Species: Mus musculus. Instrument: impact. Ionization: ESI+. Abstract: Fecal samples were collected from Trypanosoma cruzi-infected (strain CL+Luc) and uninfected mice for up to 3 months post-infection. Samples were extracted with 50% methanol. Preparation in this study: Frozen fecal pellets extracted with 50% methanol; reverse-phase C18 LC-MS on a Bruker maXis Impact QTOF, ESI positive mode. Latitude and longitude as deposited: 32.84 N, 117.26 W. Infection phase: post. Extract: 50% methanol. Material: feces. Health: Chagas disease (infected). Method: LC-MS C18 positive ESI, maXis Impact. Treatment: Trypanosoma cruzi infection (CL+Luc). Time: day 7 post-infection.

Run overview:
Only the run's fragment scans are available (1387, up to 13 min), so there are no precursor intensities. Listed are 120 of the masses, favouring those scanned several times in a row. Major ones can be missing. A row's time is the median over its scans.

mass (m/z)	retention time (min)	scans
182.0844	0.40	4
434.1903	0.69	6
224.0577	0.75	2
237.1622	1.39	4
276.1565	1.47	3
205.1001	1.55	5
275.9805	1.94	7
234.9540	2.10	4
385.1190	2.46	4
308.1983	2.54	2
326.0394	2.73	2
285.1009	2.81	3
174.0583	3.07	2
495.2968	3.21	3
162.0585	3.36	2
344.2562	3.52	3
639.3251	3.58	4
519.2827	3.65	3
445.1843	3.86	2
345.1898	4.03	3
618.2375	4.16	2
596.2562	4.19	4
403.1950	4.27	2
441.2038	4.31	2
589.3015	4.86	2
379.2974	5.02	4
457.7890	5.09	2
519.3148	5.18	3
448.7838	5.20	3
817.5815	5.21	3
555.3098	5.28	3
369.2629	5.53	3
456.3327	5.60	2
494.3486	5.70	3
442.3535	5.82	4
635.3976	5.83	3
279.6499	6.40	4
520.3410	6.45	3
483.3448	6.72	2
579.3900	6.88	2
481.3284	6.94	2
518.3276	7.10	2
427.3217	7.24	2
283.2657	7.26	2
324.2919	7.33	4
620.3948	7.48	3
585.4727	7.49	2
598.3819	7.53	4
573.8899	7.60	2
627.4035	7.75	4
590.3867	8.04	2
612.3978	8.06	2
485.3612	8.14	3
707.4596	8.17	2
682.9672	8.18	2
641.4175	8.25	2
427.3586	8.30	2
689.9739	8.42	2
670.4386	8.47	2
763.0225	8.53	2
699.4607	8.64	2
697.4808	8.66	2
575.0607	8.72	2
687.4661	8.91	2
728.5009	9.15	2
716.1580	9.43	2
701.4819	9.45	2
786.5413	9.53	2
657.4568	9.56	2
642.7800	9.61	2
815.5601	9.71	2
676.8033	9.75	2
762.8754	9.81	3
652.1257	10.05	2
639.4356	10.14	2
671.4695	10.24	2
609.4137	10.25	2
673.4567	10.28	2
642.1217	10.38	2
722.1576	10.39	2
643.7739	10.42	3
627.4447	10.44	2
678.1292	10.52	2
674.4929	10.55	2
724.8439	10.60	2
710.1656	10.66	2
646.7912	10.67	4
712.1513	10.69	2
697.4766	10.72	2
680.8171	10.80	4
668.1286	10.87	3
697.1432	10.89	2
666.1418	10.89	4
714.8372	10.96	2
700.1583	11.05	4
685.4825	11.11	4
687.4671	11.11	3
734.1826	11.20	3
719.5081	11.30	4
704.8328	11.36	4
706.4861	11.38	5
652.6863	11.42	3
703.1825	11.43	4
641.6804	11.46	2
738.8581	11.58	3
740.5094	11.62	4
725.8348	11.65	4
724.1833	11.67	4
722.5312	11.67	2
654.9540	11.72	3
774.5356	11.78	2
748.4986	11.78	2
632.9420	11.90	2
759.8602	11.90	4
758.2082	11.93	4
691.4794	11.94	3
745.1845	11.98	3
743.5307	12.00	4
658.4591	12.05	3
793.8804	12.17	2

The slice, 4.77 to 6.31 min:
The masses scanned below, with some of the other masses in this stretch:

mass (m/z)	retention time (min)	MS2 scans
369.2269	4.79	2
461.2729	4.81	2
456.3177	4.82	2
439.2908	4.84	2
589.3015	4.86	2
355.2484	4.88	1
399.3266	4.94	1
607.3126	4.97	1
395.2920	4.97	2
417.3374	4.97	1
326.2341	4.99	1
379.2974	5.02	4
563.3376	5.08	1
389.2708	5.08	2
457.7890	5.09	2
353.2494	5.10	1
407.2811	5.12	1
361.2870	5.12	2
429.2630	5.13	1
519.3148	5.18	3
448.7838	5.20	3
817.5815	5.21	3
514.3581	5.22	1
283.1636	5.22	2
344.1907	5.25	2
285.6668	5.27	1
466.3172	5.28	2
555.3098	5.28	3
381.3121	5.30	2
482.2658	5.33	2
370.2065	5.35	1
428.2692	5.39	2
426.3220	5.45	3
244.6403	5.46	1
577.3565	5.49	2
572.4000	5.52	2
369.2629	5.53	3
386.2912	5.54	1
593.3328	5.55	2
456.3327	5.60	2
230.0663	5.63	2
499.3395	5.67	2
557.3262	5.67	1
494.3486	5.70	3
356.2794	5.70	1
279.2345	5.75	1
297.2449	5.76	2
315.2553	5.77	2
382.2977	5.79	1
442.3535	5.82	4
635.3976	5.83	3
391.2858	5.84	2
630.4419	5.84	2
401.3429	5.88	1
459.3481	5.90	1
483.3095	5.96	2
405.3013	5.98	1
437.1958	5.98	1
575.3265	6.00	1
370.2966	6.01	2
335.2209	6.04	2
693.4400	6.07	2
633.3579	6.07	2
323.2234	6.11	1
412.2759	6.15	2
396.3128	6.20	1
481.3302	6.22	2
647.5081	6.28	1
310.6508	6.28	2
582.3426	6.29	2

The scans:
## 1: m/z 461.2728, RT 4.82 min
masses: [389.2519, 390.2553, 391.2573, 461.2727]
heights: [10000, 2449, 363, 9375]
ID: Ion C21H42NaO9+, likely [M+Na]+ of C21H42O9; structure open. This scan alone may not settle the call.
Structure candidates for C21H42O9 [M+Na]+, most likely first: CCCCCCOCCOCCOCCOCCOCCOCCOCCC(=O)O 0.35 | CC(O)COC(C)COC(C)COC(C)COC(C)COC(C)COCCC(=O)O 0.15 | not listed 0.50

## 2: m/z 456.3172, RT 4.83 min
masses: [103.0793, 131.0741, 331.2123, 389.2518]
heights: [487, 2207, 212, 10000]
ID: Comes out with scan 1, and the two masses fit one molecule, C21H42O9, as [M+Na]+ there and [M+NH4]+ here. The ion is then C21H46NO9+.

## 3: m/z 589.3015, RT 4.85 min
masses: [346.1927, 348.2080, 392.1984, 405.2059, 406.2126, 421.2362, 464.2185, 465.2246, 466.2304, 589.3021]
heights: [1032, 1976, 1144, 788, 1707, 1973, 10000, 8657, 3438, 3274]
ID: Ion C33H41N4O6+, likely [M+H]+ of C33H40N4O6; structure open. Likely class: Tetrapyrroles and derivatives.
Structure candidates for C33H40N4O6 [M+H]+, most likely first: CC=C1C(=CC2=NC(=Cc3[nH]c(CC4NC(=O)C(CC)=C4C)c(C)c3CCC(=O)O)C(CCC(=O)O)=C2C)NC(=O)C1C (in silico) 0.13 | not listed 0.87
Peak formulas, by exact mass: 405.2059: C21H29N2O6+ | 421.2362: C22H33N2O6+ | 464.2185: C26H30N3O5+ | 465.2246: C30H29N2O3+ | 589.3021: precursor

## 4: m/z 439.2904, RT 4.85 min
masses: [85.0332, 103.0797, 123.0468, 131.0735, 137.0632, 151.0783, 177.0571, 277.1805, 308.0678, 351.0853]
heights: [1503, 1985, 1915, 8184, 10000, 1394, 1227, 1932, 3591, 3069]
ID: Elutes with scan 1, and together they fit one molecule, C21H42O9, as [M+Na]+ there and [M+H]+ here. Without that clue: No formula scored well. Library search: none.

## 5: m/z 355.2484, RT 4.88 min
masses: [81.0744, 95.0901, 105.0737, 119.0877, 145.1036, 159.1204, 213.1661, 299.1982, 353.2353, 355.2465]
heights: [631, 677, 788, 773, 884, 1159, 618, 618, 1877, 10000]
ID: No formula scored well. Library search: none.

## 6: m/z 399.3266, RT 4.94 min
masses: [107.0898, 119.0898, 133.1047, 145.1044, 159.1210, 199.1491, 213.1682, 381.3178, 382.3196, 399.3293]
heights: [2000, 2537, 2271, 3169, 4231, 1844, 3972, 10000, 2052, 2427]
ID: Composition C27H43O2+; not identified further. This scan alone may not settle the call. Some main peaks are unassigned, so the spectrum may be mixed.

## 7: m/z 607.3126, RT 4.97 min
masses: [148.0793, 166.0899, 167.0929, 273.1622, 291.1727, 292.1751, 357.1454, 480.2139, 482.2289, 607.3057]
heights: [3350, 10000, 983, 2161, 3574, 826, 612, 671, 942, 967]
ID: Ion C33H43N4O7+, likely [M+H]+ of C33H42N4O7; structure open. Some main peaks are unassigned, so the spectrum may be mixed.

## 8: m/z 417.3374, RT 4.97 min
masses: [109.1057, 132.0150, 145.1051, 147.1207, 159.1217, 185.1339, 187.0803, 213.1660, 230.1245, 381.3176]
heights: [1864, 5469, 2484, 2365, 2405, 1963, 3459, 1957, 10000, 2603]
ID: Composition C27H45O3+; not identified further. Some main peaks are unassigned, so the spectrum may be mixed.

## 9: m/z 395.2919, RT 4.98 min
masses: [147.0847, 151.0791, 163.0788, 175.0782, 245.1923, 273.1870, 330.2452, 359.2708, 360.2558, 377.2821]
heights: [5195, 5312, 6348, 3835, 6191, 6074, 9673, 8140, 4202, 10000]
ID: Mass differences fit H2O to 377.2821, H2O + NH3 to 360.2558, 2 H2O to 359.2708. No formula scored well. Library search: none.

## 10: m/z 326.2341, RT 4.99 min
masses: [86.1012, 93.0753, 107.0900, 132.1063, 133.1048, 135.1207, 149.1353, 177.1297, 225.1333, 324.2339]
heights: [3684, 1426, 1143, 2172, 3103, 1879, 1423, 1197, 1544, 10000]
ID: No formula scored well. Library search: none.

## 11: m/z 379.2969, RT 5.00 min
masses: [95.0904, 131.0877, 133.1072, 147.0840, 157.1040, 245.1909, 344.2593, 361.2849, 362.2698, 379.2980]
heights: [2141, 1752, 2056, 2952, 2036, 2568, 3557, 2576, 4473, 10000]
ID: Tentative composition C22H39N2O3+.

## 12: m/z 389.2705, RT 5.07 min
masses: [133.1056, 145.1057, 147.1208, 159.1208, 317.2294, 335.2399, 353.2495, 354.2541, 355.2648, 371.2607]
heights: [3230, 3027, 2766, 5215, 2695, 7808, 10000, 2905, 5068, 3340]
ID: [M+H-H2O]+ of C24H38O5; a weak lead is CC(CCC(=O)O)C1CCC2C3C(=O)C(O)C4CC(O)CCC4(C)C3CCC12C or something close to it.

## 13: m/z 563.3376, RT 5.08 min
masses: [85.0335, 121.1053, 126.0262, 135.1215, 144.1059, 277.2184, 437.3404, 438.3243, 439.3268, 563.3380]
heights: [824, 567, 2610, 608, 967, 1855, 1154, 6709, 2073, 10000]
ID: Ion C27H51N2O8S+, likely [M+H]+ of C27H50N2O8S; structure open.
Structure candidates for C27H50N2O8S [M+H]+, most likely first: C[N+](C)(C)CC(CC(=O)[O-])OC(=O)CCCCCCCC=CCCCCCCCC(=O)NCCS(=O)(=O)O (in silico) 0.18 | not listed 0.82
Peak formulas, by exact mass: 277.2184: C18H29O2+ | 437.3404: C25H45N2O4+ | 438.3243: C25H44NO5+ | 563.3380: precursor

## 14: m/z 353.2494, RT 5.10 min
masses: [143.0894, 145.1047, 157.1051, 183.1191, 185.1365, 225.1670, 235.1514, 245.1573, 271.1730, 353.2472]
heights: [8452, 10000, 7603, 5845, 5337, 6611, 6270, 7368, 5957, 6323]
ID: No formula scored well. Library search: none.

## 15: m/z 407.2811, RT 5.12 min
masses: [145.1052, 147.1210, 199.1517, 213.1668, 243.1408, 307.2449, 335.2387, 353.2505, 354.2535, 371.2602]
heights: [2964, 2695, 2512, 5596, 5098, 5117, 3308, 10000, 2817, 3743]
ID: Comes out with scan 12, and together they fit one molecule, C24H38O5, as [M+H-H2O]+ there and [M+H]+ here. From this scan alone: Level 2: 3-alpha-7-beta-12-keto | C24H38O5 | [M+H]+ | CC(CCC(=O)O)C1CCC2C3C(O)CC4CC(O)CCC4(C)C3CC(=O)C12C.
Peak formulas, by exact mass: 199.1517: C15H19+ | 213.1668: C16H21+ | 307.2449: C23H31+ | 335.2387: C24H31O+ | 353.2505: C24H33O2+ (loss of 3 H2O) | 371.2602: C24H35O3+ (loss of 2 H2O)

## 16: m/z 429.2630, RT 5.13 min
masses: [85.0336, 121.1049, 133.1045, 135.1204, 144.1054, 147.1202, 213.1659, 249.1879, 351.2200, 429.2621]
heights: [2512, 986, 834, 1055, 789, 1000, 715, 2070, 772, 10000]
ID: Appears at about the same time as scan 15, and together they fit one molecule, C24H38O5, as [M+H]+ there and [M+Na]+ here. That would make the ion C24H38NaO5+.

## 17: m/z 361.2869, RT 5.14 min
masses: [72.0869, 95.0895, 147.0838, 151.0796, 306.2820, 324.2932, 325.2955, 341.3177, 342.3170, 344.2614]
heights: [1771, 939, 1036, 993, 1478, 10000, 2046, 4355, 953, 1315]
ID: Composition C22H37N2O2+; not identified further. This scan alone may not settle the call. Some main peaks are unassigned, so the spectrum may be mixed.

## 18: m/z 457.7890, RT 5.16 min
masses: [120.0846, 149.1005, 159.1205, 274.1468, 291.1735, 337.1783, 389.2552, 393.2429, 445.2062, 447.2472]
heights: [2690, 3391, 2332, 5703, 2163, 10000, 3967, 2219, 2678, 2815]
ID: No formula scored well. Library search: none.

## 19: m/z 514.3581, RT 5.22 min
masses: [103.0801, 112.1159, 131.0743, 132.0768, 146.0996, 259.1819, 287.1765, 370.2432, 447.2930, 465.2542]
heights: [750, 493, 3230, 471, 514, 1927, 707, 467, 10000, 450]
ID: Tentative composition C24H52NO10+. This scan alone may not settle the call.

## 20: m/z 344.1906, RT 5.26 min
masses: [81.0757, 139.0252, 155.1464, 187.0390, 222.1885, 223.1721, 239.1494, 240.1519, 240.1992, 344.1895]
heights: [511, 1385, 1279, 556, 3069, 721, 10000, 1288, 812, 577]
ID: Tentative composition C17H30NO4S+.
Peak formulas, by exact mass: 222.1885: C14H24NO+ | 223.1721: C14H23O2+ | 239.1494: C14H23OS+ | 240.1992: C14H26NO2+ | 344.1895: precursor

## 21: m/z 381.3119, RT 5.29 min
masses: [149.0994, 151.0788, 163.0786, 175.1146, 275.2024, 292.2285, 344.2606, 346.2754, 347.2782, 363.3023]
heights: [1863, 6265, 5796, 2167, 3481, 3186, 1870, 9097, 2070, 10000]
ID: Tentative composition C22H41N2O3+. This scan alone may not settle the call.
Peak formulas, by exact mass: 163.0786: C10H11O2+ | 175.1146: C12H15O+ | 292.2285: C18H30NO2+ (loss of C4H11NO) | 346.2754: C22H36NO2+ (loss of H2O + NH3) | 363.3023: C22H39N2O2+ (loss of H2O)

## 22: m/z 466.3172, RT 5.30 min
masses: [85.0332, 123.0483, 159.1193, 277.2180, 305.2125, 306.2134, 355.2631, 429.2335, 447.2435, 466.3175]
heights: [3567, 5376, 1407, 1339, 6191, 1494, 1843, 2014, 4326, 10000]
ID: Composition C26H44NO6+; not identified further.

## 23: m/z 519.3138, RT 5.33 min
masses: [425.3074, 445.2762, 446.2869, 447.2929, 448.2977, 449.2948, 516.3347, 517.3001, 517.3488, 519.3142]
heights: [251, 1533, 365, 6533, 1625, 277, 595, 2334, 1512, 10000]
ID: Tentative composition C24H48NaO10+. This scan alone may not settle the call.

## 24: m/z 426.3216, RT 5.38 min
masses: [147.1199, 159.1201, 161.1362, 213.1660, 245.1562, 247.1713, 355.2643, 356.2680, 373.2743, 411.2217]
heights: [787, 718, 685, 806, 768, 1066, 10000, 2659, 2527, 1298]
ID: Likely cholic acid, CC(CCC(=O)O)C1CCC2C3C(O)CC4CC(O)CCC4(C)C3CC(O)C12C or a close isomer (C24H40O5, [M+NH4]+). This scan alone may not settle the call.
Structure candidates for C24H40O5 [M+NH4]+, most likely first: cholic acid, CC(CCC(=O)O)C1CCC2C3C(O)CC4CC(O)CCC4(C)C3CC(O)C12C 0.10 | 1,3,12-Trihydroxycholan-24-oic acid, CC(CCC(=O)O)C1CCC2C3CCC4CC(O)CC(O)C4(C)C3CC(O)C12C 0.05 | CC(CCC(=O)O)C1CC(O)C2C3CCC4CC(O)CCC4(C)C3C(O)CC12C 0.03 | not listed 0.82
Peak formulas, by exact mass: 147.1199: C11H15+ | 213.1660: C16H21+ | 355.2643: C24H35O2+ | 373.2743: C24H37O3+ (loss of 2 H2O + NH3)

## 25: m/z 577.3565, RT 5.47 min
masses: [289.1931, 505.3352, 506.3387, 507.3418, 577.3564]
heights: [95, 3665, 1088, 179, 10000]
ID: Ion C27H54NaO11+, likely [M+Na]+ of C27H54O11; structure open. This ion alone may not settle the call.
Peak formulas, by exact mass: 505.3352: C24H50NaO9+ (loss of C3H4O2) | 577.3564: precursor

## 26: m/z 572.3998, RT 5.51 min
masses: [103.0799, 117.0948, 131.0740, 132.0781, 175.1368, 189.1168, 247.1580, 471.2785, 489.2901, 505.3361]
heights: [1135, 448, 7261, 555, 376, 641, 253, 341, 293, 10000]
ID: Elutes with scan 25, and the two masses fit one molecule, C27H54O11, as [M+Na]+ there and [M+NH4]+ here. The ion is then C27H58NO11+.

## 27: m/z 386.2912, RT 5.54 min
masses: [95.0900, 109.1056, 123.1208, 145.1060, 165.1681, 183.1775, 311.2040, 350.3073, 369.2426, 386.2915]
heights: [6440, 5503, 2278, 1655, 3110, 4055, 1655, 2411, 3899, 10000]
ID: Composition C21H40NO5+; not identified further. This scan alone may not settle the call. Some main peaks are unassigned, so the spectrum may be mixed.

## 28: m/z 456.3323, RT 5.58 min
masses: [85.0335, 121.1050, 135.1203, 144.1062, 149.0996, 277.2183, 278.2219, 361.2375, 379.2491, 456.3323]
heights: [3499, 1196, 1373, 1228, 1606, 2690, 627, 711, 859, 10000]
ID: Tentative composition C25H46NO6+.

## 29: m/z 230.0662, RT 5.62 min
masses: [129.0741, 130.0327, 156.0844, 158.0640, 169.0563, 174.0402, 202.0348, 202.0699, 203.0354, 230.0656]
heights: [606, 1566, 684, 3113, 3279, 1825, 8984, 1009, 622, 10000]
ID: Tentative composition C13H12NOS+. The call may need more than this one scan.
Peak formulas, by exact mass: 130.0327: C5H8NOS+ | 174.0402: C10H8NS+ (loss of C3H4O) | 202.0348: C11H8NOS+ (loss of C2H4) | 202.0699: C12H12NS+ (loss of CO) | 230.0656: precursor

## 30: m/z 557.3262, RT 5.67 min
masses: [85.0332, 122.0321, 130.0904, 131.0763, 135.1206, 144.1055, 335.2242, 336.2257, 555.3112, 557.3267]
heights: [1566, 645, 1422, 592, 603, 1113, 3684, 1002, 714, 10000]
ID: No formula scored well. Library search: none.

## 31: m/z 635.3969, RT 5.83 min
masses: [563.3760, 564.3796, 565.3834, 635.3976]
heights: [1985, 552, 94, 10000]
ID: Composition C30H60NaO12+; not identified further. This ion alone may not settle the call.

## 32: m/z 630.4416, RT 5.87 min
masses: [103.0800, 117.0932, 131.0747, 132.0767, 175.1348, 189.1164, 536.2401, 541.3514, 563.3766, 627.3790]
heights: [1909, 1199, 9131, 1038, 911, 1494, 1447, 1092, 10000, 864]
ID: Tentative composition C30H64NO12+.

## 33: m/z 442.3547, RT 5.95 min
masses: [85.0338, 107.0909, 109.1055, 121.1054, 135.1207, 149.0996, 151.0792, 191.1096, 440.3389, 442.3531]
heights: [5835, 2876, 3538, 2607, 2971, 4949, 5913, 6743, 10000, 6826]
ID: Tentative composition C25H48NO5+. This scan alone may not settle the call. Some main peaks are unassigned, so the spectrum may be mixed.

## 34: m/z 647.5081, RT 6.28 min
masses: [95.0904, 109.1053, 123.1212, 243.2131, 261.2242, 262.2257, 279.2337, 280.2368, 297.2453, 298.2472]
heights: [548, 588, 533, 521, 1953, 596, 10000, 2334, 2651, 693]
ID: Tentative composition C36H71O9+.
Peak formulas, by exact mass: 243.2131: C18H27+ | 261.2242: C18H29O+ | 279.2337: C18H31O2+ | 297.2453: C18H33O3+

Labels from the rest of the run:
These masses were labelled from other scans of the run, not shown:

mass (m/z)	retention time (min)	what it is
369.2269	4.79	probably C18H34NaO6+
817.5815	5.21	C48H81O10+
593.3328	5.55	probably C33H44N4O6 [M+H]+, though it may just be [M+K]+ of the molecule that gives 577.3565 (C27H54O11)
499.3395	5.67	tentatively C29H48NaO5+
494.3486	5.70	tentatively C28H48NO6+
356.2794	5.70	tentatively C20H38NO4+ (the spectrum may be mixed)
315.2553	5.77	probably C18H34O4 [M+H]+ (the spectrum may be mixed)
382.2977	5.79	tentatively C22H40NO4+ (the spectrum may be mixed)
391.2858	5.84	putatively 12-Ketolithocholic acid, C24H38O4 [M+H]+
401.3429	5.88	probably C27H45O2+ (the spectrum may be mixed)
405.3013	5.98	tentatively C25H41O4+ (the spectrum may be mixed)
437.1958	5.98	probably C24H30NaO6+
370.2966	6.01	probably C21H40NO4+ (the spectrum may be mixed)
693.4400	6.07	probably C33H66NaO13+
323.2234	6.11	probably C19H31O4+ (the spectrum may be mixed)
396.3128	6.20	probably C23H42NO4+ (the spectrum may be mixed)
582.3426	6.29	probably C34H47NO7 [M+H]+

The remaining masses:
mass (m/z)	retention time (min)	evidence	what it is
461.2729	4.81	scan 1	probably C21H42O9 [M+Na]+
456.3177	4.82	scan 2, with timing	probably [M+NH4]+ of the molecule that gives 461.2729 (C21H42O9)
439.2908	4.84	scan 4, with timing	probably [M+H]+ of the molecule that gives 461.2729 (C21H42O9)
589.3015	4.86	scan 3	probably C33H40N4O6 [M+H]+
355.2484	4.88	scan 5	unassigned
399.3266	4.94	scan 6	probably C27H43O2+ (the spectrum may be mixed)
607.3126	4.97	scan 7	probably C33H42N4O7 [M+H]+ (the spectrum may be mixed)
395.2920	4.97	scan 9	unassigned
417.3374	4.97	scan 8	probably C27H45O3+ (the spectrum may be mixed)
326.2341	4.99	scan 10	unassigned
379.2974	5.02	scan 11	tentatively C22H39N2O3+
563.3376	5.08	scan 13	probably C27H50N2O8S [M+H]+
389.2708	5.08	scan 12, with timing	tentatively CC(CCC(=O)O)C1CCC2C3C(=O)C(O)C4CC(O)CCC4(C)C3CCC12C or an isomer, C24H38O5 [M+H-H2O]+, though it may just be [M+H-H2O]+ of the molecule that gives 407.2811 (putatively 3-alpha-7-beta-12-keto)
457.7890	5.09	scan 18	unassigned
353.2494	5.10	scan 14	unassigned
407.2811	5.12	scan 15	putatively 3-alpha-7-beta-12-keto, C24H38O5 [M+H]+
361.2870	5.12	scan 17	probably C22H37N2O2+ (the spectrum may be mixed)
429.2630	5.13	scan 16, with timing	probably [M+Na]+ of the molecule that gives 407.2811 (putatively 3-alpha-7-beta-12-keto)
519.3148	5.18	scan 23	tentatively C24H48NaO10+
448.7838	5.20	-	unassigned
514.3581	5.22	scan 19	tentatively C24H52NO10+
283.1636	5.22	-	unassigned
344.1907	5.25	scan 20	tentatively C17H30NO4S+
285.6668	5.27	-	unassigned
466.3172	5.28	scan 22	probably C26H44NO6+
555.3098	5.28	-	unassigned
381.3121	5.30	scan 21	tentatively C22H41N2O3+
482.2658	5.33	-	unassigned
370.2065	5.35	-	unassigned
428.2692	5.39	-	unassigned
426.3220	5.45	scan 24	likely cholic acid or an isomer, C24H40O5 [M+NH4]+
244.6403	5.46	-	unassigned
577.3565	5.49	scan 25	probably C27H54O11 [M+Na]+
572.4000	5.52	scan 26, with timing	probably [M+NH4]+ of the molecule that gives 577.3565 (C27H54O11)
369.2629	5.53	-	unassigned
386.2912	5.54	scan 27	probably C21H40NO5+ (the spectrum may be mixed)
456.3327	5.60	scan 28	tentatively C25H46NO6+
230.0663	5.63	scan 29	tentatively C13H12NOS+
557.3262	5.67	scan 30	unassigned
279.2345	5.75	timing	probably [M+H-2H2O]+ of the molecule that gives 315.2553 (C18H34O4)
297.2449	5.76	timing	probably [M+H-H2O]+ of the molecule that gives 315.2553 (C18H34O4)
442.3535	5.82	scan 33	tentatively C25H48NO5+ (the spectrum may be mixed)
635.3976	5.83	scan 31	probably C30H60NaO12+
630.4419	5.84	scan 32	tentatively C30H64NO12+
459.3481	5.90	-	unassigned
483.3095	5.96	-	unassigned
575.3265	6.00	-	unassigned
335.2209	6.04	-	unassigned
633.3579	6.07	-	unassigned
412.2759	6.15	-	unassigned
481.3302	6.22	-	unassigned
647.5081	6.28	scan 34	tentatively C36H71O9+
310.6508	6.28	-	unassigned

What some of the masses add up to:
- At 4.81 min, 3 masses probably come from one molecule, C21H42O9: 461.2729 [M+Na]+, 439.2908 [M+H]+ and 456.3177 [M+NH4]+.
- At 5.12 min, 2 masses probably come from one molecule, putatively 3-alpha-7-beta-12-keto (C24H38O5): 407.2811 [M+H]+ and 429.2630 [M+Na]+.
- At 5.49 min, 2 masses probably come from one molecule, C27H54O11: 577.3565 [M+Na]+ and 572.4000 [M+NH4]+.
- At 5.77 min, 3 masses probably come from one molecule, C18H34O4: 315.2553 [M+H]+, 297.2449 [M+H-H2O]+ and 279.2345 [M+H-2H2O]+.